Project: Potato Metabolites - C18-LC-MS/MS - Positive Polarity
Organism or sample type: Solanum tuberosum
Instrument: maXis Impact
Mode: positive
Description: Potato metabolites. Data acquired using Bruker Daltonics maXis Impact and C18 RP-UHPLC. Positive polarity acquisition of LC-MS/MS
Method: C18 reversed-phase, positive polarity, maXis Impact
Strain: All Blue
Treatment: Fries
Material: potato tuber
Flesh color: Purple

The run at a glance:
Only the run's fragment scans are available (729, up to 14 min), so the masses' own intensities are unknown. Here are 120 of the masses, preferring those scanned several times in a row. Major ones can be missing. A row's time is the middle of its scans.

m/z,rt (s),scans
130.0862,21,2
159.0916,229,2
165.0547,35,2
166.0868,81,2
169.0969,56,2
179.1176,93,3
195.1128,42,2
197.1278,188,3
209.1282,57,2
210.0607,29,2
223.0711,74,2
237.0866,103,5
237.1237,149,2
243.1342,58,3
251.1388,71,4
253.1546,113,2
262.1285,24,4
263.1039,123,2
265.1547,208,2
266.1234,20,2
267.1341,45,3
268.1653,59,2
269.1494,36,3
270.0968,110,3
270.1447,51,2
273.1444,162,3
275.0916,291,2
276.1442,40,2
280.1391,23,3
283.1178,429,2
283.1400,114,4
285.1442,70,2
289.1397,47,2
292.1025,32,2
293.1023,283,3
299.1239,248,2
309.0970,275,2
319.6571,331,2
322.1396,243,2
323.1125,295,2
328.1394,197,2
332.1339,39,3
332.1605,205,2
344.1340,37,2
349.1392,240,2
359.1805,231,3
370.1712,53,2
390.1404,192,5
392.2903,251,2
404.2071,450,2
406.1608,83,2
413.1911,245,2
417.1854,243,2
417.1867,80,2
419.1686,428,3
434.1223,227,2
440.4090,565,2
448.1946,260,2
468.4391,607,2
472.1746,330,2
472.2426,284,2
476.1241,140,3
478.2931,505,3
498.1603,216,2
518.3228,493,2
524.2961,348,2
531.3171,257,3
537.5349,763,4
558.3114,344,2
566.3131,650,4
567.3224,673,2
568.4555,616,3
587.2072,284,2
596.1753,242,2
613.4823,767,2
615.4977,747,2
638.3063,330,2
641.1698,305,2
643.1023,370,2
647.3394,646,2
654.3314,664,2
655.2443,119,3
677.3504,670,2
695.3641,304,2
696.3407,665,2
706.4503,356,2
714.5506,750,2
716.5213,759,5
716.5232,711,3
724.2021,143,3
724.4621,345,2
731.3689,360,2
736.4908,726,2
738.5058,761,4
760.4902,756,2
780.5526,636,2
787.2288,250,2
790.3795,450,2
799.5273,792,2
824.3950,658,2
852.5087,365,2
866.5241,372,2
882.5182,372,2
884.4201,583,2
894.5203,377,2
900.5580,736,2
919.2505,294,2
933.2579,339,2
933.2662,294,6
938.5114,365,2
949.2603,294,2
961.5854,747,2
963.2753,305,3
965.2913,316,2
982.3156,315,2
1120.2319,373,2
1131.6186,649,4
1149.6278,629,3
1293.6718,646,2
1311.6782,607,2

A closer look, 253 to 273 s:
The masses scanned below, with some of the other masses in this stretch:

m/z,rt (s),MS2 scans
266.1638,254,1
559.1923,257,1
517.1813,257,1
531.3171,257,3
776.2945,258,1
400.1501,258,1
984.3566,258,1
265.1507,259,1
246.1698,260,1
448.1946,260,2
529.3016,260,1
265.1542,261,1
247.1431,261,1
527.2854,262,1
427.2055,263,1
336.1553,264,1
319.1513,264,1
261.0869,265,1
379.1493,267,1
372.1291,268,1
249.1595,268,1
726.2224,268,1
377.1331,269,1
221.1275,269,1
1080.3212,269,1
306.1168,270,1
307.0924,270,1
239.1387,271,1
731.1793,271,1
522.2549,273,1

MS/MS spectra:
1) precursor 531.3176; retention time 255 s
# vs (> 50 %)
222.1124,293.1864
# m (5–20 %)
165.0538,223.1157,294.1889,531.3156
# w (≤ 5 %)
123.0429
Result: [M+H]+ of C28H42N4O6, probably Kukoamine A, O=C(CCc1ccc(O)c(O)c1)NCCCNCCCCNCCCNC(=O)CCc1ccc(O)c(O)c1. (p = 0.80). Class: Phenols.
Fragment ions:
- 165.0538: C9H9O3+ from *C(=O)CCc1ccc(O)c(O)c1
- 222.1124: C12H16NO3+ from *CCCNC(=O)CCc1ccc(O)c(O)c1
- 293.1864: C16H25N2O3+ from *CCCCNCCCNC(=O)CCc1ccc(O)c(O)c1
- 531.3156: C28H43N4O6+ (precursor)
Chance of each structure for C28H42N4O6 [M+H]+:
- Kukoamine A, O=C(CCc1ccc(O)c(O)c1)NCCCNCCCCNCCCNC(=O)CCc1ccc(O)c(O)c1 (0.80)
- Kukoamine B, NCCCN(CCCCNCCCNC(=O)CCc1ccc(O)c(O)c1)C(=O)CCc1ccc(O)c(O)c1 (0.14)
- not listed (0.06)

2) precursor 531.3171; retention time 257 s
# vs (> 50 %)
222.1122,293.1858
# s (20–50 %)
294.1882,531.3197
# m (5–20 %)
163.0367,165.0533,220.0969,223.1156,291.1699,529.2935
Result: [M+H]+ of C28H42N4O6, probably Kukoamine A, O=C(CCc1ccc(O)c(O)c1)NCCCNCCCCNCCCNC(=O)CCc1ccc(O)c(O)c1. (p = 0.80). Class: Phenols.
Fragment ions:
- 220.0969: C12H14NO3+
- 222.1122: C12H16NO3+ from *CCCNC(=O)CCc1ccc(O)c(O)c1
- 291.1699: C16H23N2O3+
- 293.1858: C16H25N2O3+ from *CCCCNCCCNC(=O)CCc1ccc(O)c(O)c1
- 531.3197: C28H43N4O6+ (precursor)
Chance of each structure for C28H42N4O6 [M+H]+:
- Kukoamine A, O=C(CCc1ccc(O)c(O)c1)NCCCNCCCCNCCCNC(=O)CCc1ccc(O)c(O)c1 (0.80)
- Kukoamine B, NCCCN(CCCCNCCCNC(=O)CCc1ccc(O)c(O)c1)C(=O)CCc1ccc(O)c(O)c1 (0.14)
- not listed (0.06)

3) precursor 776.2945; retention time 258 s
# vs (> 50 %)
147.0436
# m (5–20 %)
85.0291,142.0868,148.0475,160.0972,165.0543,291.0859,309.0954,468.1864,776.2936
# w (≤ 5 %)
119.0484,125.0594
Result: Ion C34H50NO19+, likely [M+H]+ of C34H49NO19; structure open. (p = 0.83). Class: Cinnamic acids and derivatives.
Fragment ions:
- 85.0291: C4H5O2+
- 119.0484: C8H7O+
- 125.0594: C7H9O2+
- 142.0868: C7H12NO2+
- 147.0436: C9H7O2+
- 160.0972: C7H14NO3+
- 165.0543: C9H9O3+
- 291.0859: C15H15O6+
- 309.0954: C15H17O7+
- 468.1864: C22H30NO10+
- 776.2936: C34H50NO19+ (precursor)

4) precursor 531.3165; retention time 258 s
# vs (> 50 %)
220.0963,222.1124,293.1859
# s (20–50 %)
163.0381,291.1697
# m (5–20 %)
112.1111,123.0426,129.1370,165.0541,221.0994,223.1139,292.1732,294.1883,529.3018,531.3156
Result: [M+H]+ of C28H42N4O6, probably Kukoamine A, O=C(CCc1ccc(O)c(O)c1)NCCCNCCCCNCCCNC(=O)CCc1ccc(O)c(O)c1. (p = 0.72). Class: Phenols.
Fragment ions:
- 112.1111: C7H14N+
- 163.0381: C9H7O3+
- 165.0541: C9H9O3+ from *C(=O)CCc1ccc(O)c(O)c1
- 220.0963: C12H14NO3+
- 222.1124: C12H16NO3+ from *CCCNC(=O)CCc1ccc(O)c(O)c1
- 291.1697: C16H23N2O3+
- 293.1859: C16H25N2O3+ from *CCCCNCCCNC(=O)CCc1ccc(O)c(O)c1
- 531.3156: C28H43N4O6+ (precursor)
Chance of each structure for C28H42N4O6 [M+H]+:
- Kukoamine A, O=C(CCc1ccc(O)c(O)c1)NCCCNCCCCNCCCNC(=O)CCc1ccc(O)c(O)c1 (0.72)
- Kukoamine B, NCCCN(CCCCNCCCNC(=O)CCc1ccc(O)c(O)c1)C(=O)CCc1ccc(O)c(O)c1 (0.21)
- Kukoamine C, NCCCN(CCCCN(CCCN)C(=O)CCc1ccc(O)c(O)c1)C(=O)CCc1ccc(O)c(O)c1 (0.03)
- not listed (0.04)

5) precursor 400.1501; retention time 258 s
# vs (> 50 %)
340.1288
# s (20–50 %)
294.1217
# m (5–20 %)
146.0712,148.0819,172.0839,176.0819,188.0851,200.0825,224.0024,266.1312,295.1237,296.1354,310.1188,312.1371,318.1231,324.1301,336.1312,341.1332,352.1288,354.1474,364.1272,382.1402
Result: Ion C20H22N3O6+, likely [M+H]+ of C20H21N3O6; structure open. (p = 0.85).
Fragment ions:
- 146.0712: C8H8N3+
- 176.0819: C9H10N3O+
- 200.0825: C11H10N3O+
- 266.1312: C18H18O2+•
- 294.1217: C17H16N3O2+
- 310.1188: C17H16N3O3+ loss of C3H6O3
- 318.1231: C19H16N3O2+
- 340.1288: C18H18N3O4+ loss of C2H4O2
- 352.1288: C19H18N3O4+ loss of CH4O2
- 364.1272: C20H18N3O4+ loss of 2 H2O
- 382.1402: C20H20N3O5+ loss of H2O

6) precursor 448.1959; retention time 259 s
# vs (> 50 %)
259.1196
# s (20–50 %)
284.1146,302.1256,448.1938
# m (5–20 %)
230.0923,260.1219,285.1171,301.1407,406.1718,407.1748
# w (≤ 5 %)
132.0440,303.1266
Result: Tentatively NC1=NC2NCC(CNc3ccc(C(=O)NC(CCC(=O)O)C(=O)O)cc3)NC2C(=O)N1 (C19H25N7O6, [M+H]+). (p = 0.58). Class: Carboxylic acids and derivatives.
Fragment ions:
- 132.0440: C8H6NO+
- 230.0923: C12H12N3O2+
- 259.1196: C13H15N4O2+
- 302.1256: C14H16N5O3+
- 406.1718: C18H24N5O6+ loss of CH2N2
- 448.1938: C19H26N7O6+ (precursor)
Chance of each structure for C19H25N7O6 [M+H]+:
- NC1=NC2NCC(CNc3ccc(C(=O)NC(CCC(=O)O)C(=O)O)cc3)NC2C(=O)N1 (0.58)
- not listed (0.42)

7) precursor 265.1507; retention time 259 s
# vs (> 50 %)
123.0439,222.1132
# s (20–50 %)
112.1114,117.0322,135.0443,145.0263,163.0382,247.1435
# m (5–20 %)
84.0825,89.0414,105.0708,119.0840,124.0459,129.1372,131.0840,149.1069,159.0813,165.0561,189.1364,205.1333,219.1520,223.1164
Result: Small ions: 129.1372 C7H17N2+, 112.1114 C7H14N+.

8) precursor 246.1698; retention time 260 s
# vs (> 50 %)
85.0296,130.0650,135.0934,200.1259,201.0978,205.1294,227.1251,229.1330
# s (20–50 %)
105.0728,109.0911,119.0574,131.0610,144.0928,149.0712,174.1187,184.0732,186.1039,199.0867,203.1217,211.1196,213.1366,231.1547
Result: Not annotated.

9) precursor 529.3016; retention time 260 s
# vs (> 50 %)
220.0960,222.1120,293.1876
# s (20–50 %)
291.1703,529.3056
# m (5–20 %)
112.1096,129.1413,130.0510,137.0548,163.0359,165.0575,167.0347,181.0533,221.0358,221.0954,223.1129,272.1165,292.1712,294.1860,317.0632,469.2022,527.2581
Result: Ion C28H41N4O6+, likely [M+H]+ of C28H40N4O6; structure open. (p = 0.93).
Fragment ions:
- 137.0548: C3H9N2O4+
- 163.0359: C4H7N2O5+
- 165.0575: C12H7N+•
- 220.0960: C12H14NO3+
- 221.0954: C16H13O+
- 222.1120: C12H16NO3+
- 272.1165: C18H14N3+
- 291.1703: C16H23N2O3+
- 294.1860: C20H24NO+
- 317.0632: C14H11N3O6+•
- 529.3056: C28H41N4O6+ (precursor)

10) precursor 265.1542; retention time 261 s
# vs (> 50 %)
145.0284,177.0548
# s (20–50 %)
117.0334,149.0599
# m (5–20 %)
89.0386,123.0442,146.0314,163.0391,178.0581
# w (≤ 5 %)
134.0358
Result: C14H20N2O3, seen as [M+H]+. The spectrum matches Feruloylputrescine, COc1cc(C=CC(=O)NCCCCN)ccc1O (MSI level 2). Belongs to Cinnamic acids and derivatives.
Fragment ions:
- 89.0386: C7H5+
- 117.0334: C8H5O+
- 145.0284: C9H5O2+
- 149.0599: C9H9O2+ from *C=Cc1ccc(O)c(OC)c1
- 163.0391: C9H7O3+ caffeoyl acylium
- 177.0548: C10H9O3+ feruloyl acylium

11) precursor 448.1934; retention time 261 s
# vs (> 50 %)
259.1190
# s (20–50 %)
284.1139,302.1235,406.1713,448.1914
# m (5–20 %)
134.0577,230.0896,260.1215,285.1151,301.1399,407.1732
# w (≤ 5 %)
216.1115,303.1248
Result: Tentatively NC1=NC2NCC(CNc3ccc(C(=O)NC(CCC(=O)O)C(=O)O)cc3)NC2C(=O)N1 (C19H25N7O6, [M+H]+). (p = 0.57). Class: Carboxylic acids and derivatives.
Fragment ions:
- 302.1235: C14H16N5O3+
- 406.1713: C18H24N5O6+ loss of CH2N2
Chance of each structure for C19H25N7O6 [M+H]+:
- NC1=NC2NCC(CNc3ccc(C(=O)NC(CCC(=O)O)C(=O)O)cc3)NC2C(=O)N1 (0.57)
- not listed (0.43)

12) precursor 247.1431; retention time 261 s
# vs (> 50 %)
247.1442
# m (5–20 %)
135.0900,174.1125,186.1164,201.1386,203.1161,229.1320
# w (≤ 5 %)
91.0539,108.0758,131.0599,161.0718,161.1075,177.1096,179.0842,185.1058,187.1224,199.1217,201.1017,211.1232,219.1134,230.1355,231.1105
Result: Tentative composition C14H19N2O2+. (p = 0.53).
Fragment ions:
- 91.0539: C7H7+
- 131.0599: C8H7N2+
- 161.0718: C9H9N2O+ loss of C5H10O
- 161.1075: C10H13N2+ loss of C4H6O2
- 185.1058: C12H13N2+ loss of C2H6O2
- 187.1224: C12H15N2+ loss of C2H4O2
- 199.1217: C13H15N2+ loss of CH4O2
- 201.1017: C12H13N2O+ loss of C2H6O
- 201.1386: C13H17N2+ loss of CH2O2
- 203.1161: C12H15N2O+ loss of C2H4O
- 211.1232: C14H15N2+ loss of 2 H2O
- 219.1134: C12H15N2O2+ loss of C2H4
- 229.1320: C14H17N2O+ loss of H2O
- 247.1442: C14H19N2O2+ (precursor)

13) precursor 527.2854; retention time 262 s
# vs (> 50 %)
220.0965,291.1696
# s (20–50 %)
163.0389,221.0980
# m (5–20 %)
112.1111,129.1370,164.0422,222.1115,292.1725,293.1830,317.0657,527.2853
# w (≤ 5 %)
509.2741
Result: Tentatively O=C(C=Cc1ccc(O)c(O)c1)NCCCNCCCCNCCCNC(=O)C=Cc1ccc(O)c(O)c1 (C28H38N4O6, [M+H]+). (p = 0.62). Class: Cinnamic acids and derivatives.
Fragment ions:
- 112.1111: C7H14N+
- 163.0389: C9H7O3+
- 220.0965: C12H14NO3+
- 222.1115: C12H16NO3+
- 291.1696: C16H23N2O3+
- 509.2741: C28H37N4O5+ loss of H2O
- 527.2853: C28H39N4O6+ (precursor)
Chance of each structure for C28H38N4O6 [M+H]+:
- O=C(C=Cc1ccc(O)c(O)c1)NCCCNCCCCNCCCNC(=O)C=Cc1ccc(O)c(O)c1 (0.62)
- NCCCNCCCCN(CCCNC(=O)C=Cc1ccc(O)c(O)c1)C(=O)C=Cc1ccc(O)c(O)c1 (0.04)
- NCCCN(CCCCN(CCCN)C(=O)C=Cc1ccc(O)c(O)c1)C(=O)C=Cc1ccc(O)c(O)c1 (0.04)
- not listed (0.30)

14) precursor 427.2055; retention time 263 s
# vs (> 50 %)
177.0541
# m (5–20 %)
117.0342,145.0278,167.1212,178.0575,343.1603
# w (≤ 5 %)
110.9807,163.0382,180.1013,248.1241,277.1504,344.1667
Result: Ion C20H31N2O8+, likely [M+H]+ of C20H30N2O8; structure open. (p = 0.90).
Fragment ions:
- 117.0342: C8H5O+
- 145.0278: C9H5O2+
- 163.0382: C9H7O3+
- 177.0541: C10H9O3+
- 180.1013: C10H14NO2+
- 343.1603: C16H25NO7+•
Chance of each structure for C20H30N2O8 [M+H]+:
- COc1cc(C=CC(=O)NCCCCNCC(=O)C(O)C(O)C(O)CO)ccc1O (in silico) (0.21)
- not listed (0.79)

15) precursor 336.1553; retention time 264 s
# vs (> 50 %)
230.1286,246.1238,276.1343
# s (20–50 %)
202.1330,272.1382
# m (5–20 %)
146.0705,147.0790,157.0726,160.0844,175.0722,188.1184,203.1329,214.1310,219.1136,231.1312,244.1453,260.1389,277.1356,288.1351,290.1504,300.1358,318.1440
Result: Losses from the precursor: H2O to 318.1440, C2H4O2 to 276.1343, CH2O2 + H2O to 272.1382. Formula candidates: C16H22N3O5+ 0.85. The first would be C16H21N3O5 as [M+H]+. If C16H22N3O5+: assigned ions: 318.1440 C16H20N3O4+, 300.1358 C16H18N3O3+, 290.1504 C15H20N3O3+, 288.1351 C15H18N3O3+, 276.1343 C14H18N3O3+, 272.1382 C15H18N3O2+, 260.1389 C14H18N3O2+, 246.1238 C13H16N3O2+, 244.1453 C14H18N3O+, 230.1286 C13H16N3O+, 219.1136 C12H15N2O2+, 202.1330 C12H16N3+, 188.1184 C11H14N3+, 175.0722 C6H11N2O4+, 146.0705 C8H8N3+.

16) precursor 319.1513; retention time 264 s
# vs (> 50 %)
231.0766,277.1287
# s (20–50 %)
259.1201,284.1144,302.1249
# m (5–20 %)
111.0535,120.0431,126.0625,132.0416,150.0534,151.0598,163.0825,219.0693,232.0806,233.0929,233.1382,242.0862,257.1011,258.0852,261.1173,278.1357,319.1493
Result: Tentative composition C14H19N6O3+. (p = 0.74).
Fragment ions:
- 132.0416: C6H4N4+•
- 150.0534: C6H6N4O+•
- 163.0825: C4H11N4O3+
- 231.0766: C12H11N2O3+ loss of C2H8N4
- 233.0929: C12H13N2O3+ loss of C2H6N4
- 233.1382: C12H17N4O+ loss of C2H2N2O2
- 257.1011: C13H13N4O2+ loss of CH6N2O
- 259.1201: C13H15N4O2+ loss of CH4N2O
- 277.1287: C13H17N4O3+ loss of CH2N2
- 284.1144: C14H14N5O2+ loss of H2O + NH3
- 302.1249: C14H16N5O3+ loss of NH3
- 319.1493: C14H19N6O3+ (precursor)

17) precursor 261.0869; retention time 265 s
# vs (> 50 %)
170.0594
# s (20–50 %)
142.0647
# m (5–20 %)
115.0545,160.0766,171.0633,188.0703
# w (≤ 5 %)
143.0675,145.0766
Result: Tentatively O=C(O)C1Cc2c([nH]c3ccccc23)C(C(=O)O)N1 (C13H12N2O4, [M+H]+). (p = 0.58).
Fragment ions:
- 115.0545: C9H7+
- 142.0647: C10H8N+
- 145.0766: C9H9N2+
- 160.0766: C10H10NO+
- 170.0594: C11H8NO+ loss of C2H5NO3
- 188.0703: C11H10NO2+ loss of C2H3NO2
Chance of each structure for C13H12N2O4 [M+H]+:
- O=C(O)C1Cc2c([nH]c3ccccc23)C(C(=O)O)N1 (0.58)
- not listed (0.42)

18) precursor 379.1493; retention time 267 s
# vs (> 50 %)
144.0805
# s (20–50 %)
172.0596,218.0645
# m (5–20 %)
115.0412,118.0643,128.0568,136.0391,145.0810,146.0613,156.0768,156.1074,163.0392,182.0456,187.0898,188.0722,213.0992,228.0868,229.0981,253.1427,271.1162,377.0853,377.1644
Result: Tentative composition C18H23N2O7+. (p = 0.57).
Fragment ions:
- 115.0412: C8H5N+•
- 118.0643: C8H8N+
- 136.0391: C7H6NO2+
- 144.0805: C10H10N+
- 163.0392: C9H7O3+
- 172.0596: C7H10NO4+
- 182.0456: C8H8NO4+
- 213.0992: C10H15NO4+•
- 218.0645: C8H12NO6+
- 228.0868: C10H14NO5+
- 229.0981: C13H13N2O2+
- 253.1427: C14H21O4+
- 271.1162: C13H19O6+

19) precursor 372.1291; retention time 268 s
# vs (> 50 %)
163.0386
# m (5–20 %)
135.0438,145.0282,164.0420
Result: Ion C16H22NO9+, likely [M+NH4]+ of C16H18O9; structure open. (p = 1.00).
Fragment ions:
- 135.0438: C8H7O2+
- 145.0282: C9H5O2+
- 163.0386: C9H7O3+

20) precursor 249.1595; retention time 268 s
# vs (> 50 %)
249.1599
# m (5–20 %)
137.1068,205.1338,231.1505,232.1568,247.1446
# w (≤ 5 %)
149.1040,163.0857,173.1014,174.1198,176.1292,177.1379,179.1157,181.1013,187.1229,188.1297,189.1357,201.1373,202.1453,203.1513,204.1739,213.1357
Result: Tentative composition C14H21N2O2+. (p = 0.69).
Fragment ions:
- 137.1068: C8H13N2+
- 163.0857: C9H11N2O+ loss of C5H10O
- 176.1292: C11H16N2+•
- 177.1379: C11H17N2+ loss of C3H4O2
- 187.1229: C12H15N2+ loss of C2H6O2
- 188.1297: C12H16N2+•
- 201.1373: C13H17N2+ loss of CH4O2
- 202.1453: C13H18N2+•
- 205.1338: C12H17N2O+ loss of C2H4O
- 231.1505: C14H19N2O+ loss of H2O
- 232.1568: C14H20N2O+•
- 249.1599: C14H21N2O2+ (precursor)

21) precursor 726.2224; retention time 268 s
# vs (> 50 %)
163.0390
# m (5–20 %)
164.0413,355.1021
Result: Comes out with scan 19, and the two masses fit one molecule, C16H18O9, as [M+NH4]+ there and [2M+NH4]+ here. The ion is then C32H40NO18+.
Fragment ions:
- 163.0390: C9H7O3+
- 355.1021: C16H19O9+

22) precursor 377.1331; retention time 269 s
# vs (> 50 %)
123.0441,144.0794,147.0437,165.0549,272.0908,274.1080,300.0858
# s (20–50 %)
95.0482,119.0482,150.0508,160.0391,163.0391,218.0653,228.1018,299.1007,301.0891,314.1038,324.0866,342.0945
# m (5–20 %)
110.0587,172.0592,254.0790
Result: Tentative composition C18H21N2O7+. (p = 0.82).
Fragment ions:
- 95.0482: C6H7O+
- 110.0587: C6H8NO+
- 119.0482: C8H7O+
- 123.0441: C7H7O2+
- 144.0794: C10H10N+
- 147.0437: C9H7O2+
- 160.0391: C9H6NO2+
- 163.0391: C9H7O3+
- 165.0549: C9H9O3+
- 172.0592: C7H10NO4+
- 218.0653: C8H12NO6+
- 228.1018: C14H14NO2+
- 254.0790: C15H12NO3+
- 272.0908: C15H14NO4+
- 274.1080: C15H16NO4+
- 299.1007: C16H15N2O4+ loss of C2H6O3
- 300.0858: C16H14NO5+ loss of C2H7NO2
- 314.1038: C17H16NO5+ loss of CH5NO2
- 324.0866: C18H14NO5+ loss of 2 H2O + NH3
- 342.0945: C18H16NO6+ loss of H2O + NH3

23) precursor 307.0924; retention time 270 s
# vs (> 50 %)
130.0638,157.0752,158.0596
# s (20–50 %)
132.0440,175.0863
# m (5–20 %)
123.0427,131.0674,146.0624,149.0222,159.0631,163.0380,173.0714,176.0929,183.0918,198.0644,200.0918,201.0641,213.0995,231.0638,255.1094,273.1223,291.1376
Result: Formula candidates: C14H15N2O6+ 0.62. The first would be C14H14N2O6 as [M+H]+. If C14H15N2O6+: assigned product ions: 231.0638 C13H11O4+, 201.0641 C11H9N2O2+, 183.0918 C12H11N2+, 175.0863 C10H11N2O+, 173.0714 C10H9N2O+, 163.0380 C9H7O3+, 158.0596 C10H8NO+, 157.0752 C10H9N2+, 149.0222 C8H5O3+, 132.0440 C8H6NO+, 130.0638 C9H8N+, 123.0427 C7H7O2+.

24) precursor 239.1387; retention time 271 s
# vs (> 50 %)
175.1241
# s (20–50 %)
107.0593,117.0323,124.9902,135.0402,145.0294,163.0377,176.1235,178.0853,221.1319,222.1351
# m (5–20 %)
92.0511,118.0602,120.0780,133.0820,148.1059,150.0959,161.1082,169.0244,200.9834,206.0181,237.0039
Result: Ion C12H19N2O3+, likely [M+H]+ of C12H18N2O3; structure open. Some main peaks are unassigned, so the spectrum may be mixed.

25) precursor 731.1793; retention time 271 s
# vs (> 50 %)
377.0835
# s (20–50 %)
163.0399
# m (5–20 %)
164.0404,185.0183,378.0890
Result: Elutes with scan 19, and the two masses fit one molecule, C16H18O9, as [M+NH4]+ there and [2M+Na]+ here. That would make the ion C32H36NaO18+.
Fragment ions:
- 163.0399: C9H7O3+

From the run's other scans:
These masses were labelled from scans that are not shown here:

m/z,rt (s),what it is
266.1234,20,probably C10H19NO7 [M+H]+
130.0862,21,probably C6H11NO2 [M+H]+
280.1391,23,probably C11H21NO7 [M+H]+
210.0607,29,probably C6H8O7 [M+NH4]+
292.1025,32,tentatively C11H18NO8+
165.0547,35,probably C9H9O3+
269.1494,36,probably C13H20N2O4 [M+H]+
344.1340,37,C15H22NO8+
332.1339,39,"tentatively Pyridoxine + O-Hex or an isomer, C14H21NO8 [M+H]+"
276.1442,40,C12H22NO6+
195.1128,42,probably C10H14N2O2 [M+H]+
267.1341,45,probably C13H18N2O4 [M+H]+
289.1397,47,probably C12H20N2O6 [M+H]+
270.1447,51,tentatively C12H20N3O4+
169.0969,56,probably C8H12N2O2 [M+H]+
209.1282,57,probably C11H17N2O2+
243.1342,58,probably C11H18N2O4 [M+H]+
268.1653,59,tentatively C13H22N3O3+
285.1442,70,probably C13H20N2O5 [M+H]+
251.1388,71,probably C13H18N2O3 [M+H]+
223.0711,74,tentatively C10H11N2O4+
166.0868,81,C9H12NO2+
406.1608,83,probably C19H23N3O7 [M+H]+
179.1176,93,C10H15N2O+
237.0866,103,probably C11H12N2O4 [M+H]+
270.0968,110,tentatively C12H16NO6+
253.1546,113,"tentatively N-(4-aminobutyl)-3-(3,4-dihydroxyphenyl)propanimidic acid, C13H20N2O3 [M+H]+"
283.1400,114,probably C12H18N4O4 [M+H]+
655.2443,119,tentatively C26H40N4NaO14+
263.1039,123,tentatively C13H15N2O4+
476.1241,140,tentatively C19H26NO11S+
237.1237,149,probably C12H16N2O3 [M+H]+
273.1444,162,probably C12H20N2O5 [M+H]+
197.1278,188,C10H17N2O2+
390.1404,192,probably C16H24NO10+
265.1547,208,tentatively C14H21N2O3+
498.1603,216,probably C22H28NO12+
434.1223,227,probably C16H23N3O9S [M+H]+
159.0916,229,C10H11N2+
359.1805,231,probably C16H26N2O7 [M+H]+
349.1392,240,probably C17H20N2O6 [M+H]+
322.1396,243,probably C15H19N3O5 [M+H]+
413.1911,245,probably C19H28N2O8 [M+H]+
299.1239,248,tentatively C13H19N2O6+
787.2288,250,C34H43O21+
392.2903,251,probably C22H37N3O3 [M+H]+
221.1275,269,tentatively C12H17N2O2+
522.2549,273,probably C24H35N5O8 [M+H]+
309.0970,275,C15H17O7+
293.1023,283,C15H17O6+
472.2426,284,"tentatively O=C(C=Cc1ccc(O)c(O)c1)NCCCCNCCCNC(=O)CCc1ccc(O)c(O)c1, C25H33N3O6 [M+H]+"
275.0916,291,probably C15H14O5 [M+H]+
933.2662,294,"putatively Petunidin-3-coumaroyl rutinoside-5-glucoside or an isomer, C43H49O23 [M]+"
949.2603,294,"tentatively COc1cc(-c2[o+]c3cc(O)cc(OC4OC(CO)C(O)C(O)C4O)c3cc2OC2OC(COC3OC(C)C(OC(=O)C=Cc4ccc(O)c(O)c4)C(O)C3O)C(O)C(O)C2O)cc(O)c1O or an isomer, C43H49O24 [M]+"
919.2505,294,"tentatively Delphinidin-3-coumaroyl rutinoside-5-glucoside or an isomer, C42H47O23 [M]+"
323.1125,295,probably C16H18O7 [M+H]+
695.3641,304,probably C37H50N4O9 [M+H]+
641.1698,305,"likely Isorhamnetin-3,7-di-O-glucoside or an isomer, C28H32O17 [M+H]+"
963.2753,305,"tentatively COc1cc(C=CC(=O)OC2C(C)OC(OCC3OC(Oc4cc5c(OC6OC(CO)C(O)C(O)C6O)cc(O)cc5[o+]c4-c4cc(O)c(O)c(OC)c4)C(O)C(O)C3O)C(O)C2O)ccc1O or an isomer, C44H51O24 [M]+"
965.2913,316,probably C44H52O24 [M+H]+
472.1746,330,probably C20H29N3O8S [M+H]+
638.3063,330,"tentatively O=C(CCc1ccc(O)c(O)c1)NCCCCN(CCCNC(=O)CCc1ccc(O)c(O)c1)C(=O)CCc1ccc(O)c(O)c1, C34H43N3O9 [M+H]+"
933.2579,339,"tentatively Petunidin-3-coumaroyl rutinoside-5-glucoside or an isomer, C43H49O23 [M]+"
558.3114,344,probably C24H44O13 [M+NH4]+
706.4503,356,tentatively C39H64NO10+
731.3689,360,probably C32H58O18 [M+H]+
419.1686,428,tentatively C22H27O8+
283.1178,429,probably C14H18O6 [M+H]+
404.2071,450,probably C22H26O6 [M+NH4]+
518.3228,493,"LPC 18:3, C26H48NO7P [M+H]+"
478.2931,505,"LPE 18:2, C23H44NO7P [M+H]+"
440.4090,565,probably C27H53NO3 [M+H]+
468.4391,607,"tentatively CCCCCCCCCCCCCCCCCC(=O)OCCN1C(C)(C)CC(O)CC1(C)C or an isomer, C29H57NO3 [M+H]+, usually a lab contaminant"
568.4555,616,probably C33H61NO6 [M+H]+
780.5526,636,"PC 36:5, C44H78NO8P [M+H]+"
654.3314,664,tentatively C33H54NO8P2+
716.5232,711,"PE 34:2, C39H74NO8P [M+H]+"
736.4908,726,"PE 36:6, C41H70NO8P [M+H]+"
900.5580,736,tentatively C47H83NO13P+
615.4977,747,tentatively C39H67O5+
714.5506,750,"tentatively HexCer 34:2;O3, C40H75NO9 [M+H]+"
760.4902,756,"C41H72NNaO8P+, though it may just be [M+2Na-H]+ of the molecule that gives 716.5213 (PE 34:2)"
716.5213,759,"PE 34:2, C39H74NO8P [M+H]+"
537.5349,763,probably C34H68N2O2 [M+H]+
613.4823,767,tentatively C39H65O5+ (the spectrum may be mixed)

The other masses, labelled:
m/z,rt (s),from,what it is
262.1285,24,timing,probably [M+H-H2O]+ of the molecule that gives 280.1391 (C11H21NO7)
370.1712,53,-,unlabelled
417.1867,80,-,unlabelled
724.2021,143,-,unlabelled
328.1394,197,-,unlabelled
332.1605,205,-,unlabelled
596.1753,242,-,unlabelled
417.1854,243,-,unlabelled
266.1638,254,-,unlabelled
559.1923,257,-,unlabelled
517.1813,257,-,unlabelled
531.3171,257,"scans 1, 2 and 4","likely Kukoamine A, C28H42N4O6 [M+H]+"
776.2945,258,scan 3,probably C34H49NO19 [M+H]+
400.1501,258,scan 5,probably C20H21N3O6 [M+H]+
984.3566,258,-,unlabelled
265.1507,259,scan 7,unlabelled
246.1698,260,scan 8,unlabelled
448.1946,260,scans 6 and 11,"tentatively NC1=NC2NCC(CNc3ccc(C(=O)NC(CCC(=O)O)C(=O)O)cc3)NC2C(=O)N1, C19H25N7O6 [M+H]+"
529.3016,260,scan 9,probably C28H40N4O6 [M+H]+
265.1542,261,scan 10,"putatively Feruloylputrescine, C14H20N2O3 [M+H]+"
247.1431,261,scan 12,tentatively C14H19N2O2+
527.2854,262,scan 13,"tentatively O=C(C=Cc1ccc(O)c(O)c1)NCCCNCCCCNCCCNC(=O)C=Cc1ccc(O)c(O)c1, C28H38N4O6 [M+H]+"
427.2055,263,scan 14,probably C20H30N2O8 [M+H]+
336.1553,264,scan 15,unlabelled
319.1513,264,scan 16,tentatively C14H19N6O3+
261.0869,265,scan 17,"tentatively O=C(O)C1Cc2c([nH]c3ccccc23)C(C(=O)O)N1, C13H12N2O4 [M+H]+"
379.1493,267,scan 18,tentatively C18H23N2O7+
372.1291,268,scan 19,probably C16H18O9 [M+NH4]+
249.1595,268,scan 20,tentatively C14H21N2O2+
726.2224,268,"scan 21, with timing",probably [2M+NH4]+ of the molecule that gives 372.1291 (C16H18O9)
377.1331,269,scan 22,tentatively C18H21N2O7+
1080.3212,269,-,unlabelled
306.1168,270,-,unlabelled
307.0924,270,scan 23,unlabelled
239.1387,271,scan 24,probably C12H18N2O3 [M+H]+ (the spectrum may be mixed)
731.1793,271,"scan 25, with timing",probably [2M+Na]+ of the molecule that gives 372.1291 (C16H18O9)
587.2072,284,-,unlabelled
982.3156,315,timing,probably [M+NH4]+ of the molecule that gives 965.2913 (C44H52O24)
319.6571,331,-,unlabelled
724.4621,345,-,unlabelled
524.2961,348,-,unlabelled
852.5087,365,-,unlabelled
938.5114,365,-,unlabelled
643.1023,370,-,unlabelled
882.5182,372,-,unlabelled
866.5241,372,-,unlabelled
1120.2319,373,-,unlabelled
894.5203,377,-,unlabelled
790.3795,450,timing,probably [2M+NH4]+ of the molecule that gives 404.2071 (C22H26O6)
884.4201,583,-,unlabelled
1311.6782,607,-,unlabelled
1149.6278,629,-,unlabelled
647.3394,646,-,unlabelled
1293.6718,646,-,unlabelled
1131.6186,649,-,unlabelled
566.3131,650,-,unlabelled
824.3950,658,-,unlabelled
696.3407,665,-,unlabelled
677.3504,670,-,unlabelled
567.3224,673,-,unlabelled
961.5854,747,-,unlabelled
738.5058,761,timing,probably [M+Na]+ of the molecule that gives 716.5213 (PE 34:2)
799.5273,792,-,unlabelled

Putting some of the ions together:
- At 23 s, 2 masses probably come from one molecule, C11H21NO7: 280.1391 [M+H]+ and 262.1285 [M+H-H2O]+.
- At 268 s, 3 masses probably come from one molecule, C16H18O9: 372.1291 [M+NH4]+, 731.1793 [2M+Na]+ and 726.2224 [2M+NH4]+.
- At 316 s, 2 masses probably come from one molecule, C44H52O24: 965.2913 [M+H]+ and 982.3156 [M+NH4]+.
- At 450 s, 2 masses probably come from one molecule, C22H26O6: 404.2071 [M+NH4]+ and 790.3795 [2M+NH4]+.
- At 759 s, 2 masses probably come from one molecule, PE 34:2 (C39H74NO8P): 716.5213 [M+H]+ and 738.5058 [M+Na]+.